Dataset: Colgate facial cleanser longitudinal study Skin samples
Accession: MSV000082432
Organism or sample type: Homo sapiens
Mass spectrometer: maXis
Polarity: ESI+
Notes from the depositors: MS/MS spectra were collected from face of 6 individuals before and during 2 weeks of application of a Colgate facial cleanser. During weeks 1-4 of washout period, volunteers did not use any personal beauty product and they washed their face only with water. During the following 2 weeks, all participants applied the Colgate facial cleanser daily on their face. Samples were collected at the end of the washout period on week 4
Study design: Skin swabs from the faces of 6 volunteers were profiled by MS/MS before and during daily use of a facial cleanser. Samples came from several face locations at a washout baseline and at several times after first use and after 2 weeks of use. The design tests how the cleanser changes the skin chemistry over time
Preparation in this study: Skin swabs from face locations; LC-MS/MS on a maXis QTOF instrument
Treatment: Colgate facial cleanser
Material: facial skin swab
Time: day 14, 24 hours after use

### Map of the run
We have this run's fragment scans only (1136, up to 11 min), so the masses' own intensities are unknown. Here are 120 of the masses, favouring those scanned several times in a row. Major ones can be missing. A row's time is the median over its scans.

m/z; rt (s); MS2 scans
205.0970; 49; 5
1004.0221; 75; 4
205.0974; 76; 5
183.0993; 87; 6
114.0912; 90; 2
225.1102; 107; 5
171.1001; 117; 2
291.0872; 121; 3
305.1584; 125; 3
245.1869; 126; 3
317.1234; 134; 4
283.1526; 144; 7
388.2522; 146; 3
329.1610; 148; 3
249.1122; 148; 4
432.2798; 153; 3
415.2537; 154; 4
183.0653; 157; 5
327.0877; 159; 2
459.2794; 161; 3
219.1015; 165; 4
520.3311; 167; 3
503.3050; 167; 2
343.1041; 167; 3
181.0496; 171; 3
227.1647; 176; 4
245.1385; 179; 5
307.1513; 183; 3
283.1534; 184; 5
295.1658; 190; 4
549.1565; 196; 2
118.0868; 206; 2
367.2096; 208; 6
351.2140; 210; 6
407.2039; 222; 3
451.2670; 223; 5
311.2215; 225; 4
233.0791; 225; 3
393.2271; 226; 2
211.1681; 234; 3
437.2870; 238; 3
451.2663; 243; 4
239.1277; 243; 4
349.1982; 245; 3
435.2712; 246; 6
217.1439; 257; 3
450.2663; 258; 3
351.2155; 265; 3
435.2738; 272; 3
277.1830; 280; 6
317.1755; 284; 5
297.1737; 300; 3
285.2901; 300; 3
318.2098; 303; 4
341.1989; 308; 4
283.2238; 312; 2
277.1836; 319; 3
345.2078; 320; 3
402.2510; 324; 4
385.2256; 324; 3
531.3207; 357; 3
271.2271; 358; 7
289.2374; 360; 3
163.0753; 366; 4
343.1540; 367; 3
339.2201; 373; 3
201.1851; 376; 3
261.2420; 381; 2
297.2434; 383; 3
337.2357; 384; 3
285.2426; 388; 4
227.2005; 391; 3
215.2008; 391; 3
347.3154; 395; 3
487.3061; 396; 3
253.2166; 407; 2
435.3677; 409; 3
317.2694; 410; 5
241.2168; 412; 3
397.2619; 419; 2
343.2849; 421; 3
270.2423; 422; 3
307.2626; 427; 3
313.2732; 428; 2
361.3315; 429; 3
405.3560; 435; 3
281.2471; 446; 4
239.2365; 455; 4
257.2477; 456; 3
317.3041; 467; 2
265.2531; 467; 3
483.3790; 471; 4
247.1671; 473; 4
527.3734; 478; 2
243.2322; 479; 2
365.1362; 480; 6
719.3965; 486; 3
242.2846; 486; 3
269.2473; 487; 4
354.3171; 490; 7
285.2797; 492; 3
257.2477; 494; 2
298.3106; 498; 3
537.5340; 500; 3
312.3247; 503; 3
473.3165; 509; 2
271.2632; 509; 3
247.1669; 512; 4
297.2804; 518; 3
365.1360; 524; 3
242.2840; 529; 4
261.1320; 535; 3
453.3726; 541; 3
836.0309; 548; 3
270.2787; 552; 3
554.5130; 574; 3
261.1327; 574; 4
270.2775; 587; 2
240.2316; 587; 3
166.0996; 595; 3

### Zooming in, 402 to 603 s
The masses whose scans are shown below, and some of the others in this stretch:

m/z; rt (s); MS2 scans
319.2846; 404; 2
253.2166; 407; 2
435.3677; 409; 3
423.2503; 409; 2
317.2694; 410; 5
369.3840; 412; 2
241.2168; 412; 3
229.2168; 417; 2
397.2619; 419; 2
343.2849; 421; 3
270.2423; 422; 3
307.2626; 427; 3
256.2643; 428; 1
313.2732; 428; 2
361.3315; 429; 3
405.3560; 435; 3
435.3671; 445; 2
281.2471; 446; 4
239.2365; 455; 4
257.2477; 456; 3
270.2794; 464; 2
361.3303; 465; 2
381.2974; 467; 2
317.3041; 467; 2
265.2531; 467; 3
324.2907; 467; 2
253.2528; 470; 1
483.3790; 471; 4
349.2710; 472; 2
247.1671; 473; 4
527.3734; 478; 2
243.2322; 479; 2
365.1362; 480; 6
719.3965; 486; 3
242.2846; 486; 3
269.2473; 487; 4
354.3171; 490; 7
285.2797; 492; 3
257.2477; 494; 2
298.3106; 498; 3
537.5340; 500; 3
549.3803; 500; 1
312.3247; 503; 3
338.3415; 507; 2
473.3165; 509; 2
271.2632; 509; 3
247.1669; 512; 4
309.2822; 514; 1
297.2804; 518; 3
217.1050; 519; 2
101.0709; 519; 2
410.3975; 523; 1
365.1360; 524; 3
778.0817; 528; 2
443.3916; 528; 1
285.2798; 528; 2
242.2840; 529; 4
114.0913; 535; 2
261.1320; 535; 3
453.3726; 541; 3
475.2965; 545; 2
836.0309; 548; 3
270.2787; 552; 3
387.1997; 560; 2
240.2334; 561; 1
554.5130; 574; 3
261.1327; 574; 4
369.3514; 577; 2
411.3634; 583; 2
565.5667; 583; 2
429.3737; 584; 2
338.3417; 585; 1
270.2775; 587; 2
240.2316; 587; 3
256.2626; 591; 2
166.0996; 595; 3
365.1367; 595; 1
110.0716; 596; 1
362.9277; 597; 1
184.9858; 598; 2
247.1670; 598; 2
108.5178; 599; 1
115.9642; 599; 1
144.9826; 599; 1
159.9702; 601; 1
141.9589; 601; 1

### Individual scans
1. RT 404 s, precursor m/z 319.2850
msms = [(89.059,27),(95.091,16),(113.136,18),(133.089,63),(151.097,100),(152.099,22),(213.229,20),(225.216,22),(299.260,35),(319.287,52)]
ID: Tentatively Triethylene Glycol Monododecyl Ether, CCCCCCCCCCCCOCCOCCOCCO or a related isomer (C18H38O4, [M+H]+).

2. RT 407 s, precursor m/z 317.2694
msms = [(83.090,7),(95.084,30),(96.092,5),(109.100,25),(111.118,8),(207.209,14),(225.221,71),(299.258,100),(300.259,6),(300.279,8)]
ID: Probably MG 15:0, C18H36O4, as [M+H]+. (p = 0.79).
Peaks: 95.084 = C7H11+; 109.100 = C8H13+; 207.209 = C15H27+; 225.221 = C15H29O+ (loss of C3H8O3); 299.258 = C18H35O3+ (loss of H2O)

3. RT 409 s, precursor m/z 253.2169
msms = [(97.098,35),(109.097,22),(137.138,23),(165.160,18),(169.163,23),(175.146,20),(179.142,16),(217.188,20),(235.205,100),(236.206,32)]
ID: Ion formula C16H29O2+; adduct and structure open. A better scan would help confirm this. Some main peaks are unassigned, so the spectrum may be mixed.

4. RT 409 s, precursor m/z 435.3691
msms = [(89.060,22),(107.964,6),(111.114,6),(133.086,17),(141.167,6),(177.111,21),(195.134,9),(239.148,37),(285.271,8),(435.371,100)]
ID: Ion formula probably C24H51O6+. (p = 0.53).
Peaks: 239.148 = C10H23O6+; 435.371 = C24H51O6+ precursor
Ranked candidates for C24H50O6 [M+H]+: CCCCCCCCCCCCCCOCCOCCOCCOCCOCCO (0.46); other (0.54)

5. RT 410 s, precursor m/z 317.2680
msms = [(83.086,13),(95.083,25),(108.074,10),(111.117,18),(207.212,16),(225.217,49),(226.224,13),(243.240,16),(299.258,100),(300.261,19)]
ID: Ion formula C18H37O4+; adduct and structure open. A better scan would help confirm this.

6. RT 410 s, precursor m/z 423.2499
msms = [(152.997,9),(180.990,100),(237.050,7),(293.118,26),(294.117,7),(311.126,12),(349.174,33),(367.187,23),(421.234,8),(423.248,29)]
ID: Ion C20H40O7P+, likely [M+H]+ of C20H39O7P; structure open. (p = 0.72).
Peaks: 180.990 = C4H6O6P+; 237.050 = C8H14O6P+; 311.126 = C12H24O7P+; 349.174 = C16H30O6P+ (loss of C4H10O); 367.187 = C16H32O7P+ (loss of C4H8); 423.248 = C20H40O7P+ precursor
Ranked candidates for C20H39O7P [M+H]+: dibutyl 2-dibutoxyphosphorylbutanedioate, CCCCOC(=O)CC(C(=O)OCCCC)P(=O)(OCCCC)OCCCC (0.36); other (0.64)

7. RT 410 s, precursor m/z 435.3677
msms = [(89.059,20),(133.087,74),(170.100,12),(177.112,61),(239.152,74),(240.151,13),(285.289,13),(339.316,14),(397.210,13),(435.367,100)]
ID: Ion C24H51O6+, likely [M+H]+ of C24H50O6; structure open.

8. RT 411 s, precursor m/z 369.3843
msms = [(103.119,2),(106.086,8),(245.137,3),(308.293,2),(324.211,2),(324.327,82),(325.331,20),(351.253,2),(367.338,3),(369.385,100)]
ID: Ion formula probably C23H49N2O+. (p = 0.80).
Peaks: 324.327 = C21H42NO+ (loss of C2H7N); 369.385 = C23H49N2O+ precursor
Ranked candidates for C23H48N2O [M+H]+: Stearamidopropyl dimethylamine, CCCCCCCCCCCCCCCCCC(=O)NCCCN(C)C (0.33); N-[3-(dimethylamino)propyl]-16-methylheptadecanamide, CC(C)CCCCCCCCCCCCCCC(=O)NCCCN(C)C (0.16); N-[1-(dimethylamino)propan-2-yl]octadecanamide, CCCCCCCCCCCCCCCCCC(=O)NC(C)CN(C)C (0.03); other (0.48)

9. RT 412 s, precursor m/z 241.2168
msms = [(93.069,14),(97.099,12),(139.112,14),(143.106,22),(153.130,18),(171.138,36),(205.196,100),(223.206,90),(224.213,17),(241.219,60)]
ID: Neutral losses: H2O to 223.206, 2 H2O to 205.196. Tentative formulas, best first: C15H29O2+ 0.94. Under C15H29O2+: assigned product ions: 223.206 C15H27O+, 205.196 C15H25+, 171.138 C10H19O2+, 143.106 C8H15O2+, 139.112 C9H15O+, 93.069 C7H9+. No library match.

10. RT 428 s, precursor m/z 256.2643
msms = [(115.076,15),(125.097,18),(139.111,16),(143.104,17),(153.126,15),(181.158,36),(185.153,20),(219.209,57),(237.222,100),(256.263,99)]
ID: Ion formula probably C16H34NO+. A better scan would help confirm this. Some main peaks are unassigned, so the spectrum may be mixed.

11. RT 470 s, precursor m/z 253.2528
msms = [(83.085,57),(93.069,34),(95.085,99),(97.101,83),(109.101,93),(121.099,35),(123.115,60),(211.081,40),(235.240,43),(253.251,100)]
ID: Ion C17H33O+, likely [M+H]+ of C17H32O; structure open.

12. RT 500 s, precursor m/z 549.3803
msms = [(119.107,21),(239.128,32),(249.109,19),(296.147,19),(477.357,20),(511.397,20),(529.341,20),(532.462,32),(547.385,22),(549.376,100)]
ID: Low-mass fragments fit 119.107 C6H15O2+. No confident formula. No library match.

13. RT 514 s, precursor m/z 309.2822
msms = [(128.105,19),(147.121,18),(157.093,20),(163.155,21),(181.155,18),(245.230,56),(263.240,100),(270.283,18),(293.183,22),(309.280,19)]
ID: Neutral losses: C2H6O to 263.240. No confident formula. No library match.

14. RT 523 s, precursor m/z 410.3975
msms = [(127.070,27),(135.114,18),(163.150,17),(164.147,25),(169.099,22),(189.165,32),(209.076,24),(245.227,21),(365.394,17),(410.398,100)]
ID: Ion formula probably C26H52NO2+. A better scan would help confirm this. Some main peaks are unassigned, so the spectrum may be mixed.

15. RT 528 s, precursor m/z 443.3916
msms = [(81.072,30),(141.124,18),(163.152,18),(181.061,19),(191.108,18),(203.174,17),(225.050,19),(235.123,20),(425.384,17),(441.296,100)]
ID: Ion formula C30H51O2+; adduct and structure open. A better scan would help confirm this. Some main peaks are unassigned, so the spectrum may be mixed.

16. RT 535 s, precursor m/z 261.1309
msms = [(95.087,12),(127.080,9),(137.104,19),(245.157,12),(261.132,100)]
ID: Ion formula probably C12H21O6+. A better scan would help confirm this.

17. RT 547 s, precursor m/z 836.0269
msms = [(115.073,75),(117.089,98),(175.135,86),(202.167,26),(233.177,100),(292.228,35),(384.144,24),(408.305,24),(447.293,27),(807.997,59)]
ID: Neutral losses: C2H4 to 807.997. No confident formula. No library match.

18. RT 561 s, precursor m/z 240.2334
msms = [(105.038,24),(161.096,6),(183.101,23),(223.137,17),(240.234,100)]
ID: Ion formula C15H30NO+; adduct and structure open. A better scan would help confirm this.

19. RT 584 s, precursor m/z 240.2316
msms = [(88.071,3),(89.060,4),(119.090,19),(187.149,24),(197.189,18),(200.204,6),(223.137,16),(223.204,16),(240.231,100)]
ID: Ion formula probably C15H30NO+.

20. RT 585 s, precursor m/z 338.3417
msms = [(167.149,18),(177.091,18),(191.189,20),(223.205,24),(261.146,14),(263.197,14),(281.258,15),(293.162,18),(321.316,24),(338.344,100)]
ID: Ion formula probably C22H44NO+.

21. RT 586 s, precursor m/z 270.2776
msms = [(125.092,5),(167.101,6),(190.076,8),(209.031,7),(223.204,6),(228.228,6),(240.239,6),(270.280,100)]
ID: Ion formula probably C17H36NO+. A better scan would help confirm this.

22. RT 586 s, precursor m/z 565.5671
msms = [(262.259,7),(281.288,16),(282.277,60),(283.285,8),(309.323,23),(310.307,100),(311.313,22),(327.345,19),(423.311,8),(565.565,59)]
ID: Ion formula probably C36H73N2O2+. Some main peaks are unassigned, so the spectrum may be mixed.

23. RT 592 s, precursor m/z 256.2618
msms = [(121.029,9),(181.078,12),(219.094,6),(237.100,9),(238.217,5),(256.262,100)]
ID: Ion formula probably C16H34NO+.

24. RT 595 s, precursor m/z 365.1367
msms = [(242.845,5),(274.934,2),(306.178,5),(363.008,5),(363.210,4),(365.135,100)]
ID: Ion formula probably C20H22NaO5+. This ion alone may not settle the call.

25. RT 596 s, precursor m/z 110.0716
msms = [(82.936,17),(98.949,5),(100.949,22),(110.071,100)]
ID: Ion C5H8N3+, likely [M+H]+ of C5H7N3; structure open.

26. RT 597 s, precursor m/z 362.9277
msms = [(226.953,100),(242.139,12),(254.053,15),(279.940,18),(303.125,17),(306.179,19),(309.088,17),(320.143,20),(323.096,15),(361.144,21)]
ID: Reads as salt cluster ion. A better scan would help confirm this. (p = 0.76)

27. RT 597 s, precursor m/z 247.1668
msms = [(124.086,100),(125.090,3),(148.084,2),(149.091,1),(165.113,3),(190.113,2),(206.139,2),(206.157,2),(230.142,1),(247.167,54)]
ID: Ion formula C12H19N6+; adduct and structure open. A better scan would help confirm this. (p = 0.92).
Peaks: 124.086 = C6H10N3+; 247.167 = C12H19N6+ precursor

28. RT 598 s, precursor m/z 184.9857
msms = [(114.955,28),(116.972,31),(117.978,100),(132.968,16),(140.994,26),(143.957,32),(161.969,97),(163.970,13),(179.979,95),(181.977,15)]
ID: Reads as inorganic or metal-containing ion. (p = 0.80)

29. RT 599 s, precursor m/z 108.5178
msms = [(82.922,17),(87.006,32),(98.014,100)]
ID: Reads as inorganic or metal-containing ion. A better scan would help confirm this. (p = 0.78)

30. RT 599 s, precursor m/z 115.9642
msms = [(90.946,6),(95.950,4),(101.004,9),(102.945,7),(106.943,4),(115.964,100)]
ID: Reads as inorganic or metal-containing ion. A better scan would help confirm this. (p = 0.77)

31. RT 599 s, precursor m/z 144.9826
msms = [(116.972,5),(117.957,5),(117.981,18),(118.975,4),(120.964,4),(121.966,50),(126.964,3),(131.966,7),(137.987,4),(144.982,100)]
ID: Ion formula probably C5H2N2NaS+. A better scan would help confirm this.

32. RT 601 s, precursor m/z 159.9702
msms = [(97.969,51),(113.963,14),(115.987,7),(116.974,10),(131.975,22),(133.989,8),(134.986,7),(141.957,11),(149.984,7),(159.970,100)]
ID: Ion formula probably C4H2NO4S+. (p = 0.63).
Peaks: 97.969 = C3NOS+ (loss of CH2O3); 113.963 = C3NO2S+ (loss of CH2O2); 131.975 = C3H2NO3S+ (loss of CO); 159.970 = C4H2NO4S+ precursor

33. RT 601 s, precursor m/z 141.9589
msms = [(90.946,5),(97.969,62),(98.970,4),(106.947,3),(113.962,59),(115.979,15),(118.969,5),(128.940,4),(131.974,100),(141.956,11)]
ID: Reads as inorganic or metal-containing ion. (p = 0.80)

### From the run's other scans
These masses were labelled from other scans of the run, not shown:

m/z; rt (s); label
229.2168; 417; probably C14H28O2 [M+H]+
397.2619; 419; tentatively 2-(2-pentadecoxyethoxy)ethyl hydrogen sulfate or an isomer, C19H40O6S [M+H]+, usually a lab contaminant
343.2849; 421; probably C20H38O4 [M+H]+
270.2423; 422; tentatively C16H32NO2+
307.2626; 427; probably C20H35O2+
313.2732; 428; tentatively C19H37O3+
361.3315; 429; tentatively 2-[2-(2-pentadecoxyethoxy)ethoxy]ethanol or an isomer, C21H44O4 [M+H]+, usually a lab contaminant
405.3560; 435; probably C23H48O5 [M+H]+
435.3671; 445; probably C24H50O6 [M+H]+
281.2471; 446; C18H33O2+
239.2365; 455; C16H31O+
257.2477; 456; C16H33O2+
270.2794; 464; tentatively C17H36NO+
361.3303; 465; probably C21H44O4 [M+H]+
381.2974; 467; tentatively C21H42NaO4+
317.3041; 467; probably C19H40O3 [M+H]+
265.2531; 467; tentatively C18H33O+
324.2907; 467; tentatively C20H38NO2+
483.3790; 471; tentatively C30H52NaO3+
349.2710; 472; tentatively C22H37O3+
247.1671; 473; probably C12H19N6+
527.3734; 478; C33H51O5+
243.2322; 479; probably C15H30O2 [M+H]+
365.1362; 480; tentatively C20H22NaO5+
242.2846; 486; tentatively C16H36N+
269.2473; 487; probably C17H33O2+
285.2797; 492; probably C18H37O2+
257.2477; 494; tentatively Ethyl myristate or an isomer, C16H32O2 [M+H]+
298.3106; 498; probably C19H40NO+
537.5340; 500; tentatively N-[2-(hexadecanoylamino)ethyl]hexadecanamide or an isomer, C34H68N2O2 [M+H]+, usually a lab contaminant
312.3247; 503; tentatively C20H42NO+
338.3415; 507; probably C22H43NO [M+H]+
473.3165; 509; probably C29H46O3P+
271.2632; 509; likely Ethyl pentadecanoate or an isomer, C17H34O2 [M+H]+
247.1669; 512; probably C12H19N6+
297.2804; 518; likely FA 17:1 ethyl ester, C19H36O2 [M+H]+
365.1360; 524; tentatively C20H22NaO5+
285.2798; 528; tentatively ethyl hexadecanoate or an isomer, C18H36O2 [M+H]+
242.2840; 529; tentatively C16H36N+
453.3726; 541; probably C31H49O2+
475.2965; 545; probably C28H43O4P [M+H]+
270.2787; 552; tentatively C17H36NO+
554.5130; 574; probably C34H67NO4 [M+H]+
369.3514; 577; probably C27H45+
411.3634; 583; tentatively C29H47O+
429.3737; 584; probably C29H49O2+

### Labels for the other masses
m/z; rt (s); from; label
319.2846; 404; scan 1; tentatively Triethylene Glycol Monododecyl Ether or an isomer, C18H38O4 [M+H]+, usually a lab contaminant
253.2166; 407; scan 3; probably C16H29O2+ (the spectrum may be mixed)
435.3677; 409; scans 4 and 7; probably C24H50O6 [M+H]+
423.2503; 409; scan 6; probably C20H39O7P [M+H]+
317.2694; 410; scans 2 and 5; likely MG 15:0, C18H36O4 [M+H]+
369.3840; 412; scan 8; tentatively C23H49N2O+
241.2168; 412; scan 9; unlabelled
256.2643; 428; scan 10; tentatively C16H34NO+ (the spectrum may be mixed)
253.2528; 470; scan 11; probably C17H32O [M+H]+
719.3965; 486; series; probably an ethoxylated polymer, one of a series 44.026 Da apart in neutral mass
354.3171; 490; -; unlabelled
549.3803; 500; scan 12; unlabelled
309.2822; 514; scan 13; unlabelled
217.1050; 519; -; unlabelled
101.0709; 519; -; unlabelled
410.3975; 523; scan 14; tentatively C26H52NO2+ (the spectrum may be mixed)
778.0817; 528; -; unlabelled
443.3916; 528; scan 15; probably C30H51O2+ (the spectrum may be mixed)
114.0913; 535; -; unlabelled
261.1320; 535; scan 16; tentatively C12H21O6+
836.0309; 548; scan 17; unlabelled
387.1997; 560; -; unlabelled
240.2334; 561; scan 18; probably C15H30NO+
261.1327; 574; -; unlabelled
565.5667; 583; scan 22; tentatively C36H73N2O2+ (the spectrum may be mixed)
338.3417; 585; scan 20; tentatively C22H44NO+
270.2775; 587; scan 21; tentatively C17H36NO+
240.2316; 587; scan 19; tentatively C15H30NO+
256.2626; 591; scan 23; tentatively C16H34NO+
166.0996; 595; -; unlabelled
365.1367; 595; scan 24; tentatively C20H22NaO5+
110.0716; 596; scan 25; probably C5H7N3 [M+H]+
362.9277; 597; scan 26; probably a salt cluster ion
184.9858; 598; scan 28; probably an inorganic or metal-containing ion
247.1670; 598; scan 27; probably C12H19N6+
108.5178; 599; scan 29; probably an inorganic or metal-containing ion
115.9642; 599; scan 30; probably an inorganic or metal-containing ion
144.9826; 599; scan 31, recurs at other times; tentatively C5H2N2NaS+ (perhaps background, or a peak's tail)
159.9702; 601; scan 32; tentatively C4H2NO4S+
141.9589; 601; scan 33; probably an inorganic or metal-containing ion